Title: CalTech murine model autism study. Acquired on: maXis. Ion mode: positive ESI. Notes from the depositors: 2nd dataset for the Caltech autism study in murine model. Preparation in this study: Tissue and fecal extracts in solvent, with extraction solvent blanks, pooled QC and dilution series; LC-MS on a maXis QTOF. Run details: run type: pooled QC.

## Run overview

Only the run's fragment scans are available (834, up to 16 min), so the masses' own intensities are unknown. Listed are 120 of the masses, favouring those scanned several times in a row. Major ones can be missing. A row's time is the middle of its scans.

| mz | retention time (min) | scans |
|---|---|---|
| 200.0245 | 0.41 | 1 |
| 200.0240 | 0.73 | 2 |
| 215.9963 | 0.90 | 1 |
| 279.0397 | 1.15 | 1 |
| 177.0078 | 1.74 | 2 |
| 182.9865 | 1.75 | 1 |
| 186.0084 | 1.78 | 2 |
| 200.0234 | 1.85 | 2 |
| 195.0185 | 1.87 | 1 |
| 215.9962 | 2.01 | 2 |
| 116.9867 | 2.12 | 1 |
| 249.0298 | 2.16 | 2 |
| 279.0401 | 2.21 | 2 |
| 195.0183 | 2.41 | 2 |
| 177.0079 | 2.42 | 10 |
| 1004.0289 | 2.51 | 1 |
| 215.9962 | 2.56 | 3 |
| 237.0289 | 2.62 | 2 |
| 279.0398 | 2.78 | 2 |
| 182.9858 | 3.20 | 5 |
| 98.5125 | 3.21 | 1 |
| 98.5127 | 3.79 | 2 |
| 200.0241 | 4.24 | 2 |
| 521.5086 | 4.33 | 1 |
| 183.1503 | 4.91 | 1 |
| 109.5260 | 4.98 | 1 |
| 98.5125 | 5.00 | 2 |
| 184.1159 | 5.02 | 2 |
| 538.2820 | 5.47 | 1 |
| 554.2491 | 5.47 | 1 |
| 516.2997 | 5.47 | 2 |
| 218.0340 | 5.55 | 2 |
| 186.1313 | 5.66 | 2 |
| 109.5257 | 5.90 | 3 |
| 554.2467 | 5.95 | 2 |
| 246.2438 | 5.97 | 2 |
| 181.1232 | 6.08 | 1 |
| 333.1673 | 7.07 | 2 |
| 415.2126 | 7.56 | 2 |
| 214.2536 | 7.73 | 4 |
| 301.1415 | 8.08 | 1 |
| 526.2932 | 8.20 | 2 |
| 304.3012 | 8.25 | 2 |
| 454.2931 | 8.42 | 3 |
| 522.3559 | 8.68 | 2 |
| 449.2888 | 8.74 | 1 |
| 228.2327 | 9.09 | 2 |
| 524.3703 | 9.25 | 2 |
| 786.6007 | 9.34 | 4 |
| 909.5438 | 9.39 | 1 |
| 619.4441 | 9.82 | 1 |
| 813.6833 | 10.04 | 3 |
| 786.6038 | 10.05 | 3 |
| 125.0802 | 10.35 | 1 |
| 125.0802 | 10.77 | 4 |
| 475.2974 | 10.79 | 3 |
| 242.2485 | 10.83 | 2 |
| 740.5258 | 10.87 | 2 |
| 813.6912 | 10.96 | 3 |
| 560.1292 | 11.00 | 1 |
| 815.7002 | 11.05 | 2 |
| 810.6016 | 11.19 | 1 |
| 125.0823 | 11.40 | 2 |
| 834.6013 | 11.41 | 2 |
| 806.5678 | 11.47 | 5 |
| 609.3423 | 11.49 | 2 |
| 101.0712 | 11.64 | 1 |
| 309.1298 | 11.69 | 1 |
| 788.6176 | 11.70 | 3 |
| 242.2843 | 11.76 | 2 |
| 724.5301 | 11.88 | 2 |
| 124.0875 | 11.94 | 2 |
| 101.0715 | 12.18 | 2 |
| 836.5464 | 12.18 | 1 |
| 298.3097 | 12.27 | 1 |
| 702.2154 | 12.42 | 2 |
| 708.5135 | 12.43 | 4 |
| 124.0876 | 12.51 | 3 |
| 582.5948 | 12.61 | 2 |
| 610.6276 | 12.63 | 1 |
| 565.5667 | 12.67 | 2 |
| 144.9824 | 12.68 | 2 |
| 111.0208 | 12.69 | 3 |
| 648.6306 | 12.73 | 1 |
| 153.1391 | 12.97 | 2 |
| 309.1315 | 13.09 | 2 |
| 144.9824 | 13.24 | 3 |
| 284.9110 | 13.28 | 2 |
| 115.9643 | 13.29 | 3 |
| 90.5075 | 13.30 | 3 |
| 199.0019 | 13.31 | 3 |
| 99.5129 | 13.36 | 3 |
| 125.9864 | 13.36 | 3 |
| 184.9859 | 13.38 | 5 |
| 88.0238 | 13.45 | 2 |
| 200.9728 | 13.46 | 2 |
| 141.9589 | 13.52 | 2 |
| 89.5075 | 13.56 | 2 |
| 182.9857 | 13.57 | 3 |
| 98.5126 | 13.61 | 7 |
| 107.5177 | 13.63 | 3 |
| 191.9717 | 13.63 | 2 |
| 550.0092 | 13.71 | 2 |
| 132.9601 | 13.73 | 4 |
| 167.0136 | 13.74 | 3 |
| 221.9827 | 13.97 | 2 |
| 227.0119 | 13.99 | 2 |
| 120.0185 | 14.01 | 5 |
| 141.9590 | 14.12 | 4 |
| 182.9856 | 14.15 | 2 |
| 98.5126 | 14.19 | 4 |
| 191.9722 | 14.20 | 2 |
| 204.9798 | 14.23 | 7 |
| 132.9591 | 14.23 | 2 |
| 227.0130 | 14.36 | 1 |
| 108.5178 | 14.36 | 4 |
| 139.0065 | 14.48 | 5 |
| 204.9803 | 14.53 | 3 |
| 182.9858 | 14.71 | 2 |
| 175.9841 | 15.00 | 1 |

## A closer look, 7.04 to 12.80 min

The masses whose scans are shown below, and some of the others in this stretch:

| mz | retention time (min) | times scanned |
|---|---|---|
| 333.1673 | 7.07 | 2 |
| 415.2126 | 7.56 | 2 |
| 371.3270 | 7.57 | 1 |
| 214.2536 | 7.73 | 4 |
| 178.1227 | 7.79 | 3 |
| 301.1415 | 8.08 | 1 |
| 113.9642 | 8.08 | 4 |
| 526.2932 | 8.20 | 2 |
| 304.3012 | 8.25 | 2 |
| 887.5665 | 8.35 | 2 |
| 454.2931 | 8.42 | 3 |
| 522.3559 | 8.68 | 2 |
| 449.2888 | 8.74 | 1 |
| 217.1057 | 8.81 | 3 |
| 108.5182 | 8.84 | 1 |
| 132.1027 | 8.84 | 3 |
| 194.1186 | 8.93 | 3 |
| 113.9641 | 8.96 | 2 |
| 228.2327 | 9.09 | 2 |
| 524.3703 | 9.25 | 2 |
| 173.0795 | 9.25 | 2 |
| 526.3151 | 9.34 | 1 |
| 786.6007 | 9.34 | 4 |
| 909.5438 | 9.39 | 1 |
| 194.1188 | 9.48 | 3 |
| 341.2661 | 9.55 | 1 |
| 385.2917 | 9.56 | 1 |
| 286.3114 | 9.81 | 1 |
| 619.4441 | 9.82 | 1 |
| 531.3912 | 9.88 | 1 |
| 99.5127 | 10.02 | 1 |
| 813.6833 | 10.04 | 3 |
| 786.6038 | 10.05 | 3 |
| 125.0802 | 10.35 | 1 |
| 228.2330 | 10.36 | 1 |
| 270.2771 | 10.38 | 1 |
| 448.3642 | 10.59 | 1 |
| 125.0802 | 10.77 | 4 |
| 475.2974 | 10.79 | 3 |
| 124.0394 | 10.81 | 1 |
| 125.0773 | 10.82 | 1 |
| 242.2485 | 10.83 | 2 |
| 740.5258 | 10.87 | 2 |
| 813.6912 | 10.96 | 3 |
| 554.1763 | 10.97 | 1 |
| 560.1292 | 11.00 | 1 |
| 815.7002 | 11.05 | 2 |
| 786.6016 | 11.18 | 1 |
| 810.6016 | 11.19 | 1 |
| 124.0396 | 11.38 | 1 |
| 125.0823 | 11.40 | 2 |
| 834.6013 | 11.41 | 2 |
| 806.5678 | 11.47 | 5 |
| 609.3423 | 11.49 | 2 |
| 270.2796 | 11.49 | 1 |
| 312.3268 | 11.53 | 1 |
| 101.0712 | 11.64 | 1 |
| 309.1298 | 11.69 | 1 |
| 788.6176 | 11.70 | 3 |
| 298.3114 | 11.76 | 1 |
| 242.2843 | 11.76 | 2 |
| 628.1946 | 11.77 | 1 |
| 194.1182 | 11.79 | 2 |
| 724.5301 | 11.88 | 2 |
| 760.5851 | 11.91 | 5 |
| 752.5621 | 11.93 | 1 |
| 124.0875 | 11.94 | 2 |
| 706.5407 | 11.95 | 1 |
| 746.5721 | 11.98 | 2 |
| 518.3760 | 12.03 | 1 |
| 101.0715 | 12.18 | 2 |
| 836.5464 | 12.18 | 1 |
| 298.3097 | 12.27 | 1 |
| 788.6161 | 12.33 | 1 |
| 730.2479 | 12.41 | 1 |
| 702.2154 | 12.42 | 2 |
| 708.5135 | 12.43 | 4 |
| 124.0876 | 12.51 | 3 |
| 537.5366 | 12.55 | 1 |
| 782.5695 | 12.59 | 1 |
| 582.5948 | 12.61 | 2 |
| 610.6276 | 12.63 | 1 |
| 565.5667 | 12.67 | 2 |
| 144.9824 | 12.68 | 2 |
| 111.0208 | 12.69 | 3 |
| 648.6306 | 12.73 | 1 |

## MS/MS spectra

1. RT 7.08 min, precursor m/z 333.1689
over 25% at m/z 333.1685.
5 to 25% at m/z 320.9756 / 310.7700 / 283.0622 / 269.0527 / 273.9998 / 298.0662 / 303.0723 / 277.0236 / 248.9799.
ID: Best ion formula, uncertain: C17H26NaO5+. Another ion of the same compound would help confirm this. Some main peaks are unassigned, so the spectrum may be mixed.

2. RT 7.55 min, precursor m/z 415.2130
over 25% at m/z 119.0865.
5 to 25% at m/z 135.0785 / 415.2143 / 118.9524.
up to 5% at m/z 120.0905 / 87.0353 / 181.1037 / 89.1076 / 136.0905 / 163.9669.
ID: Ion C24H31O6+, likely [M+H]+ of C24H30O6; structure open.
Peak assignments:
- 415.2143 C24H31O6+ (precursor)
- 119.0865 C9H11+

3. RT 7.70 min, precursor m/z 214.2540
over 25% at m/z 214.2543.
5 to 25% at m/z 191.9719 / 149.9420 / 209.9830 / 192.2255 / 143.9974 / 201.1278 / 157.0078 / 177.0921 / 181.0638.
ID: Best ion formula, uncertain: C14H32N+. A better scan would help confirm this.

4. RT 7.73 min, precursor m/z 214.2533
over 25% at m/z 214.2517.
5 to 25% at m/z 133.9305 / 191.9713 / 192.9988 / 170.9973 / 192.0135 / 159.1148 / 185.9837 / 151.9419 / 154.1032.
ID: Best ion formula, uncertain: C14H32N+.

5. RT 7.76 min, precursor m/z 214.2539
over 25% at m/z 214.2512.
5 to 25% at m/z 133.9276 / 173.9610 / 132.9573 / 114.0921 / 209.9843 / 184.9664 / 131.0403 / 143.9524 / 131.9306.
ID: Best ion formula, uncertain: C14H32N+. A better scan would help confirm this. Some main peaks are unassigned, so the spectrum may be mixed.

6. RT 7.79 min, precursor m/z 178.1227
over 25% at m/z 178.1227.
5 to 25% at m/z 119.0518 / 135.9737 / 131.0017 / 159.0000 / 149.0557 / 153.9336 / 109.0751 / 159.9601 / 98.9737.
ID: Best ion formula, uncertain: C11H16NO+. A better scan would help confirm this.

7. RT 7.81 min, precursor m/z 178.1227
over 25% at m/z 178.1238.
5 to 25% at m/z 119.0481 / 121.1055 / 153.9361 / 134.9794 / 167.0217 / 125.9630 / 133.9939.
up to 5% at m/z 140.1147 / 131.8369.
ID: Best ion formula, uncertain: C11H16NO+.

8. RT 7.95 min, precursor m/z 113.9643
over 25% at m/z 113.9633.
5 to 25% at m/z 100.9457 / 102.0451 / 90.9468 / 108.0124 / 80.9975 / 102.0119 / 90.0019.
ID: Probably not a sample metabolite as such: iron adduct ion, FeC2H4NO+. A better scan would help confirm this.

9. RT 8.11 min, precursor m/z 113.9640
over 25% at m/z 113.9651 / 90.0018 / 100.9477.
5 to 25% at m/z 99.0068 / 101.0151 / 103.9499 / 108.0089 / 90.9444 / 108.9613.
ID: Probably not a sample metabolite as such: iron adduct ion, FeC2H4NO+.

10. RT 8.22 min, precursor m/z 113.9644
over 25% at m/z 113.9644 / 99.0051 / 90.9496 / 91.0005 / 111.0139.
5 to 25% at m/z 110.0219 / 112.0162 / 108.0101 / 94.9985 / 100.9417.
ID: Probably not a sample metabolite as such: iron adduct ion, FeC2H4NO+. A better scan would help confirm this.

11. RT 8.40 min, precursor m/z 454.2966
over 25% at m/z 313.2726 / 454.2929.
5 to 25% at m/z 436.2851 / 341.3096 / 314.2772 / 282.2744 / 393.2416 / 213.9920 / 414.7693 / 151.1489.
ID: Best ion formula, uncertain: C21H45NO7P+. A better scan would help confirm this.
Peak assignments:
- 454.2929 C21H45NO7P+ (precursor)
- 393.2416 C19H38O6P+ loss of C2H7NO
- 313.2726 C19H37O3+
- 151.1489 C11H19+

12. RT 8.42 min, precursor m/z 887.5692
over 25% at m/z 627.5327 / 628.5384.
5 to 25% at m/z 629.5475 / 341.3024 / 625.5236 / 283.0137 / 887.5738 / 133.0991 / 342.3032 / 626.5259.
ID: Probably PI 38:4, C47H83O13P, as [M+H]+. A better scan would help confirm this.
Peak assignments:
- 629.5475 C41H73O4+
- 627.5327 C41H71O4+
- 341.3024 C21H41O3+
- 283.0137 C15H8O4P+

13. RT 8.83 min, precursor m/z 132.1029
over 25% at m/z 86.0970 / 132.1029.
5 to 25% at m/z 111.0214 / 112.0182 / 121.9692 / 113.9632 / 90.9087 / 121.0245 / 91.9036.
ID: Ion C6H14NO2+, likely [M+H]+ of C6H13NO2; structure open. A better scan would help confirm this.
Peak assignments:
- 132.1029 C6H14NO2+ (precursor)
- 86.0970 C5H12N+ loss of CH2O2
Possible structures for C6H13NO2 [M+H]+ (probability):
- Leucine, CC(C)CC(N)C(=O)O 45%
- Isoleucine, CCC(C)C(N)C(=O)O 6%
- not listed 49%

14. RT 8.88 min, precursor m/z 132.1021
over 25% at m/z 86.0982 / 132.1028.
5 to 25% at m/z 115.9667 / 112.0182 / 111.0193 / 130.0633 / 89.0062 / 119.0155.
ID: Best ion formula, uncertain: C6H14NO2+. A better scan would help confirm this.

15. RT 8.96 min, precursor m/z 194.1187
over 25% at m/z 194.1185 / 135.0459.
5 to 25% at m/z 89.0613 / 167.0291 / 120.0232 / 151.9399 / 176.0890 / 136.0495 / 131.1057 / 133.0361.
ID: The ion is C11H16NO2+. A better scan would help confirm this.

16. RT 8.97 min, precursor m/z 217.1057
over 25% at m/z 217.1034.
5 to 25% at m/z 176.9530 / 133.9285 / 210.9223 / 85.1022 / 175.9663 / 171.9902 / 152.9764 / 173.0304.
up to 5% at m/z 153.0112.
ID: Reads as inorganic or metal-containing ion. A better scan would help confirm this.

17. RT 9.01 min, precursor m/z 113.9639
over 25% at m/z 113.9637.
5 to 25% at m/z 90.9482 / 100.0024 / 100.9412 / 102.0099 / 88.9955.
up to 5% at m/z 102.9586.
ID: Probably not a sample metabolite as such: iron adduct ion, FeC2H4NO+. A better scan would help confirm this.

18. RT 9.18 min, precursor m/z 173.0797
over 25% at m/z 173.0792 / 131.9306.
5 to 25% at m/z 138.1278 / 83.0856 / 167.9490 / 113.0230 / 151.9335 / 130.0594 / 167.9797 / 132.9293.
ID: Unknown.

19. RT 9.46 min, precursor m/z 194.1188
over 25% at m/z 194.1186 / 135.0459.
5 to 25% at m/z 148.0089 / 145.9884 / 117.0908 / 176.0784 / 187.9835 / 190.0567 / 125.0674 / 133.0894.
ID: The ion is C11H16NO2+. A better scan would help confirm this.

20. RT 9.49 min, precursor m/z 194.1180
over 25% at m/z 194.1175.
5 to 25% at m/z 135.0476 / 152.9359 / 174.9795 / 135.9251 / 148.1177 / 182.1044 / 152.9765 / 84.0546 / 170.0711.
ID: The ion is C11H16NO2+. A better scan would help confirm this.

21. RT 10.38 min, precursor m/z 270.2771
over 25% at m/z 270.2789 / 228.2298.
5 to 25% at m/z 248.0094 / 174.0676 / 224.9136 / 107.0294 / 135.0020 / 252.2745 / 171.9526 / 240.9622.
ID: Best ion formula, uncertain: C17H36NO+. A better scan would help confirm this.

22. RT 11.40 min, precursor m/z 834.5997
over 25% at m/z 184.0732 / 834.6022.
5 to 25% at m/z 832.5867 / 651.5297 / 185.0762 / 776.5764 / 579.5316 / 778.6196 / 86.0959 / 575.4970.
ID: Probably PC 40:6, C48H84NO8P, as [M+H]+.
Peak assignments:
- 834.6022 C48H85NO8P+ (precursor)
- 579.5316 C37H71O4+
- 184.0732 C5H15NO4P+
- 86.0959 C5H12N+

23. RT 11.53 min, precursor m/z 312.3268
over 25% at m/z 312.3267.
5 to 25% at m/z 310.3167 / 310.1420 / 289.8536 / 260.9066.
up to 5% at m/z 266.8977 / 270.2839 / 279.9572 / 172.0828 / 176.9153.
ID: Best ion formula, uncertain: C20H42NO+. A better scan would help confirm this.

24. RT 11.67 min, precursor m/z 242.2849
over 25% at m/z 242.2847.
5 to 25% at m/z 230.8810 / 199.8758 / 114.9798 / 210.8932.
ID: Best ion formula, uncertain: C16H36N+. A better scan would help confirm this.

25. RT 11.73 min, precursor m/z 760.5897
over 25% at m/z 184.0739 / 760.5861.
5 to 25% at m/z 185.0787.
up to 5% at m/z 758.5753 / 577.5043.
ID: Ion C42H83NO8P+, likely [M+H]+ of C42H82NO8P; structure open. Class: Glycerophospholipids.

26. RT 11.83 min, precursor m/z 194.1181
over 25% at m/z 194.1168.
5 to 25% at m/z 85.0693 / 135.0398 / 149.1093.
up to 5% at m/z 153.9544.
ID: The ion is C11H16NO2+. A better scan would help confirm this.

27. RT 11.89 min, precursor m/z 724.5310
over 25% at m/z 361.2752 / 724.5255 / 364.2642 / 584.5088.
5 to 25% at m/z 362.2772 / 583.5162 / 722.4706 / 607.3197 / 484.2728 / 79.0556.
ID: Best ion formula, uncertain: C41H75NO7P+.
Peak assignments:
- 724.5255 C41H75NO7P+ (precursor)
- 364.2642 C25H34NO+

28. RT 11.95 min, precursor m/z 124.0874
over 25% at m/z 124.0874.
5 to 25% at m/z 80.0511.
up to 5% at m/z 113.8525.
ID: Best ion formula, uncertain: C6H10N3+. A better scan would help confirm this.

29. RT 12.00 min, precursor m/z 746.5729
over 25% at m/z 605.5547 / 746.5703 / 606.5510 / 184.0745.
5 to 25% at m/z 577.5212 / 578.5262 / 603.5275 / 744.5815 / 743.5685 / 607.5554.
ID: The ion is C41H81NO8P+.

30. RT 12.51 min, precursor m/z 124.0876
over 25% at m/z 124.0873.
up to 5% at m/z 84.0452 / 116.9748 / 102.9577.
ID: Best ion formula, uncertain: C6H10N3+. Possibly formed in the source.

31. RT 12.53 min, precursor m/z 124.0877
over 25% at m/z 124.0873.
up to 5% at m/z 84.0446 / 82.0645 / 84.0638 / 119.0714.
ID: Best ion formula, uncertain: C6H10N3+. A better scan would help confirm this.

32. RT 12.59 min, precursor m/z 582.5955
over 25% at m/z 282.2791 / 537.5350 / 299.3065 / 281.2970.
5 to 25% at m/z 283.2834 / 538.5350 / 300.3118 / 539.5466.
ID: Tentatively N-[2-(hexadecanoylamino)ethyl]octadecanamide, CCCCCCCCCCCCCCCCCC(=O)NCCNC(=O)CCCCCCCCCCCCCCC or a related isomer (C36H72N2O2, [M+NH4]+).
Peak assignments:
- 539.5466 C34H71N2O2+ loss of C2H5N
- 537.5350 C34H69N2O2+ loss of C2H7N
- 299.3065 C18H39N2O+
- 282.2791 C18H36NO+

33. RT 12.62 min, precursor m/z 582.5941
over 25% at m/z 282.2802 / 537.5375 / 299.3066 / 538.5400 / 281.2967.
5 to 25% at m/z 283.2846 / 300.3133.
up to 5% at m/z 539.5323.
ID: [M+NH4]+ of C36H72N2O2; probably N-[2-(hexadecanoylamino)ethyl]octadecanamide, CCCCCCCCCCCCCCCCCC(=O)NCCNC(=O)CCCCCCCCCCCCCCC or a near isomer.
Peak assignments:
- 537.5375 C34H69N2O2+ loss of C2H7N
- 299.3066 C18H39N2O+
- 282.2802 C18H36NO+
- 281.2967 C18H37N2+

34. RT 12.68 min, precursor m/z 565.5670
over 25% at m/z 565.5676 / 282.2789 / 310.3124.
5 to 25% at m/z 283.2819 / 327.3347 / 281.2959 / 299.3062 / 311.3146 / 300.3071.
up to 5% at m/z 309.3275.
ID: Comes out with scan 33, and together they fit one molecule, C36H72N2O2, as [M+NH4]+ there and [M+H]+ here. Tentatively N-[2-(hexadecanoylamino)ethyl]octadecanamide, CCCCCCCCCCCCCCCCCC(=O)NCCNC(=O)CCCCCCCCCCCCCCC or a related isomer (C36H72N2O2, [M+H]+).
Peak assignments:
- 565.5676 C36H73N2O2+ (precursor)
- 327.3347 C20H43N2O+
- 310.3124 C20H40NO+
- 309.3275 C20H41N2+
- 299.3062 C18H39N2O+
- 282.2789 C18H36NO+
- 281.2959 C18H37N2+

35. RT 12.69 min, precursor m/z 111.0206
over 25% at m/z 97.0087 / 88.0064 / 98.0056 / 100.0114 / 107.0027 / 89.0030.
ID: Best ion formula, uncertain: C2H8O3P+. A better scan would help confirm this. Some main peaks are unassigned, so the spectrum may be mixed.

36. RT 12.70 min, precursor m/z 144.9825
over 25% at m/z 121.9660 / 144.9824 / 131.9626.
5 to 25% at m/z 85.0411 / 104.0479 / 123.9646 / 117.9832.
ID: Reads as inorganic or metal-containing ion.

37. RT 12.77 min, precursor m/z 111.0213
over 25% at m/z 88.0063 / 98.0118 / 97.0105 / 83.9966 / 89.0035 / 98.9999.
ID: Best ion formula, uncertain: C2H8O3P+. A better scan would help confirm this.

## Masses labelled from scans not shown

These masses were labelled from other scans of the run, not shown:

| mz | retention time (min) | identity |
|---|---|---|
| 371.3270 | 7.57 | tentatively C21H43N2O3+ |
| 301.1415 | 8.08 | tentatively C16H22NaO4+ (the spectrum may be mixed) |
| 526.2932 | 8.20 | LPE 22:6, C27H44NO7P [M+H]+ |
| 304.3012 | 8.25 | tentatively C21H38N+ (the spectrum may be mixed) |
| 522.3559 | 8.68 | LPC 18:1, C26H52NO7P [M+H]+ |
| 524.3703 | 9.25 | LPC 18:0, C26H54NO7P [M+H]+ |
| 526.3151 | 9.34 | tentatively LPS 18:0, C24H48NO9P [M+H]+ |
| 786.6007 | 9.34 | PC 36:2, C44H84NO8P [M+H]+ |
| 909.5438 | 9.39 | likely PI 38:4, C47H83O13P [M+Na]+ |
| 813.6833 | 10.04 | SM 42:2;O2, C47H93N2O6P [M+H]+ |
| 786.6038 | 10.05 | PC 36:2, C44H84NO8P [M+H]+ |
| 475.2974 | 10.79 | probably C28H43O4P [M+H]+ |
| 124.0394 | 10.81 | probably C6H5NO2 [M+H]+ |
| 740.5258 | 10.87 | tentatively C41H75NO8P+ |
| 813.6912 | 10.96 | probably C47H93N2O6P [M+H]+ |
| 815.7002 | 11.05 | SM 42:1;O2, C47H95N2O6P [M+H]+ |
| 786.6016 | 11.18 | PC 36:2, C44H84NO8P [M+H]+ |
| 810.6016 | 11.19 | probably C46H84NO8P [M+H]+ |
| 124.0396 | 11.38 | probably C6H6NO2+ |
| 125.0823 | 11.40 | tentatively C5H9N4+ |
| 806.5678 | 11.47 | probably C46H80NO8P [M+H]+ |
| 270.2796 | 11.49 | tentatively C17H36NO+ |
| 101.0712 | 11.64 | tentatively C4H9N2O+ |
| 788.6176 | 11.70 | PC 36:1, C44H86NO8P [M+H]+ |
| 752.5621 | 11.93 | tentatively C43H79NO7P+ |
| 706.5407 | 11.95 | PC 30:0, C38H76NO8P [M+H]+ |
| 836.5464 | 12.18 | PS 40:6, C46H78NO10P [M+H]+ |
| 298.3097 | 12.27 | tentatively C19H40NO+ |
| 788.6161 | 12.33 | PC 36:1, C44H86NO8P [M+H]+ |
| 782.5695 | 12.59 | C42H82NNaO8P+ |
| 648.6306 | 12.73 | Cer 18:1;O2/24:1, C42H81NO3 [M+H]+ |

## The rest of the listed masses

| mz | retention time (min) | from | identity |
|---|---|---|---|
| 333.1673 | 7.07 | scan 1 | tentatively C17H26NaO5+ (the spectrum may be mixed) |
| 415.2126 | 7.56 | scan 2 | probably C24H30O6 [M+H]+ |
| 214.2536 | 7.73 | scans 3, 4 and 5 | tentatively C14H32N+ |
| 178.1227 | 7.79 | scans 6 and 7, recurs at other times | tentatively C11H16NO+ (perhaps background, or a peak's tail) |
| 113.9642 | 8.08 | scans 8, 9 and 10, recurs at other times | probably an iron adduct ion (perhaps background, or a peak's tail) |
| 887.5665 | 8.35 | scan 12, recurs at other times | likely PI 38:4, C47H83O13P [M+H]+ (perhaps background, or a peak's tail) |
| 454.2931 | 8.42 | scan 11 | tentatively C21H45NO7P+ |
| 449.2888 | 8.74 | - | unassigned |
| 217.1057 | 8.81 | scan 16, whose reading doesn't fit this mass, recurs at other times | unassigned (perhaps background, or a peak's tail) |
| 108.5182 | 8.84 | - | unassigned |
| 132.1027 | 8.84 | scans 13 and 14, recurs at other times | probably C6H13NO2 [M+H]+ (perhaps background, or a peak's tail) |
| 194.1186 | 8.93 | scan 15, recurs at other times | probably C11H16NO2+ (perhaps background, or a peak's tail) |
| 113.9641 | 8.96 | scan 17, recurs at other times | probably an iron adduct ion (perhaps background, or a peak's tail) |
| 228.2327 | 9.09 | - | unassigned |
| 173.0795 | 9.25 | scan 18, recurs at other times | unassigned (perhaps background, or a peak's tail) |
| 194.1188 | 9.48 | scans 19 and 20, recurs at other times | probably C11H16NO2+ (perhaps background, or a peak's tail) |
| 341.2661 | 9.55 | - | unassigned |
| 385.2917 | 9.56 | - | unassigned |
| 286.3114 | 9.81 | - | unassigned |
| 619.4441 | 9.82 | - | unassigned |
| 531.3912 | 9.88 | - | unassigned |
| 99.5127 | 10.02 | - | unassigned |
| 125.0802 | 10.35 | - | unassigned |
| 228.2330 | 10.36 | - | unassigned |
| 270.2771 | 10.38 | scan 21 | tentatively C17H36NO+ |
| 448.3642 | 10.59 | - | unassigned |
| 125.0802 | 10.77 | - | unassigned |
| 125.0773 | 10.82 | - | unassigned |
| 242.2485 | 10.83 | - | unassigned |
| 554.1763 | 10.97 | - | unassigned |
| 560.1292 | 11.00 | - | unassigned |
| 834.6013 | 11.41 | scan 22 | likely PC 40:6, C48H84NO8P [M+H]+ |
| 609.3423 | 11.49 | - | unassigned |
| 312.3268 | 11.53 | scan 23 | tentatively C20H42NO+ |
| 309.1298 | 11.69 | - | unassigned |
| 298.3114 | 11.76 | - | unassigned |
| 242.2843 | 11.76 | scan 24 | tentatively C16H36N+ |
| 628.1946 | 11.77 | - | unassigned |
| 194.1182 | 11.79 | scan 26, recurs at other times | probably C11H16NO2+ (perhaps background, or a peak's tail) |
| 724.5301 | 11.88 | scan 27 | tentatively C41H75NO7P+ |
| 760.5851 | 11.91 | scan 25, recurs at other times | probably C42H82NO8P [M+H]+ (perhaps background, or a peak's tail) |
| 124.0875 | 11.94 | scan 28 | tentatively C6H10N3+ |
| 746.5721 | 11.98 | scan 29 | probably C41H81NO8P+ |
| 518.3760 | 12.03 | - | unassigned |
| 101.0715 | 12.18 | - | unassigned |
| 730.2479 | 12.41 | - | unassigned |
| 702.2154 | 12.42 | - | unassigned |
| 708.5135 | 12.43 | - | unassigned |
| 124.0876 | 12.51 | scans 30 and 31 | tentatively C6H10N3+ |
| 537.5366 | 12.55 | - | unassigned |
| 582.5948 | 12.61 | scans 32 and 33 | likely N-[2-(hexadecanoylamino)ethyl]octadecanamide or an isomer, C36H72N2O2 [M+NH4]+, usually a lab contaminant |
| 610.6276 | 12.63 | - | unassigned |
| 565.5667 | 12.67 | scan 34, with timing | probably [M+H]+ of the molecule that gives 582.5948 (likely N-[2-(hexadecanoylamino)ethyl]octadecanamide or an isomer), usually a lab contaminant |
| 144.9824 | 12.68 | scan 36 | probably an inorganic or metal-containing ion |
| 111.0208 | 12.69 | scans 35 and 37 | tentatively C2H8O3P+ (the spectrum may be mixed) |

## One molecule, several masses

- At 12.61 min, 2 masses probably come from one molecule, likely N-[2-(hexadecanoylamino)ethyl]octadecanamide or an isomer (C36H72N2O2), usually a lab contaminant: 582.5948 [M+NH4]+ and 565.5667 [M+H]+.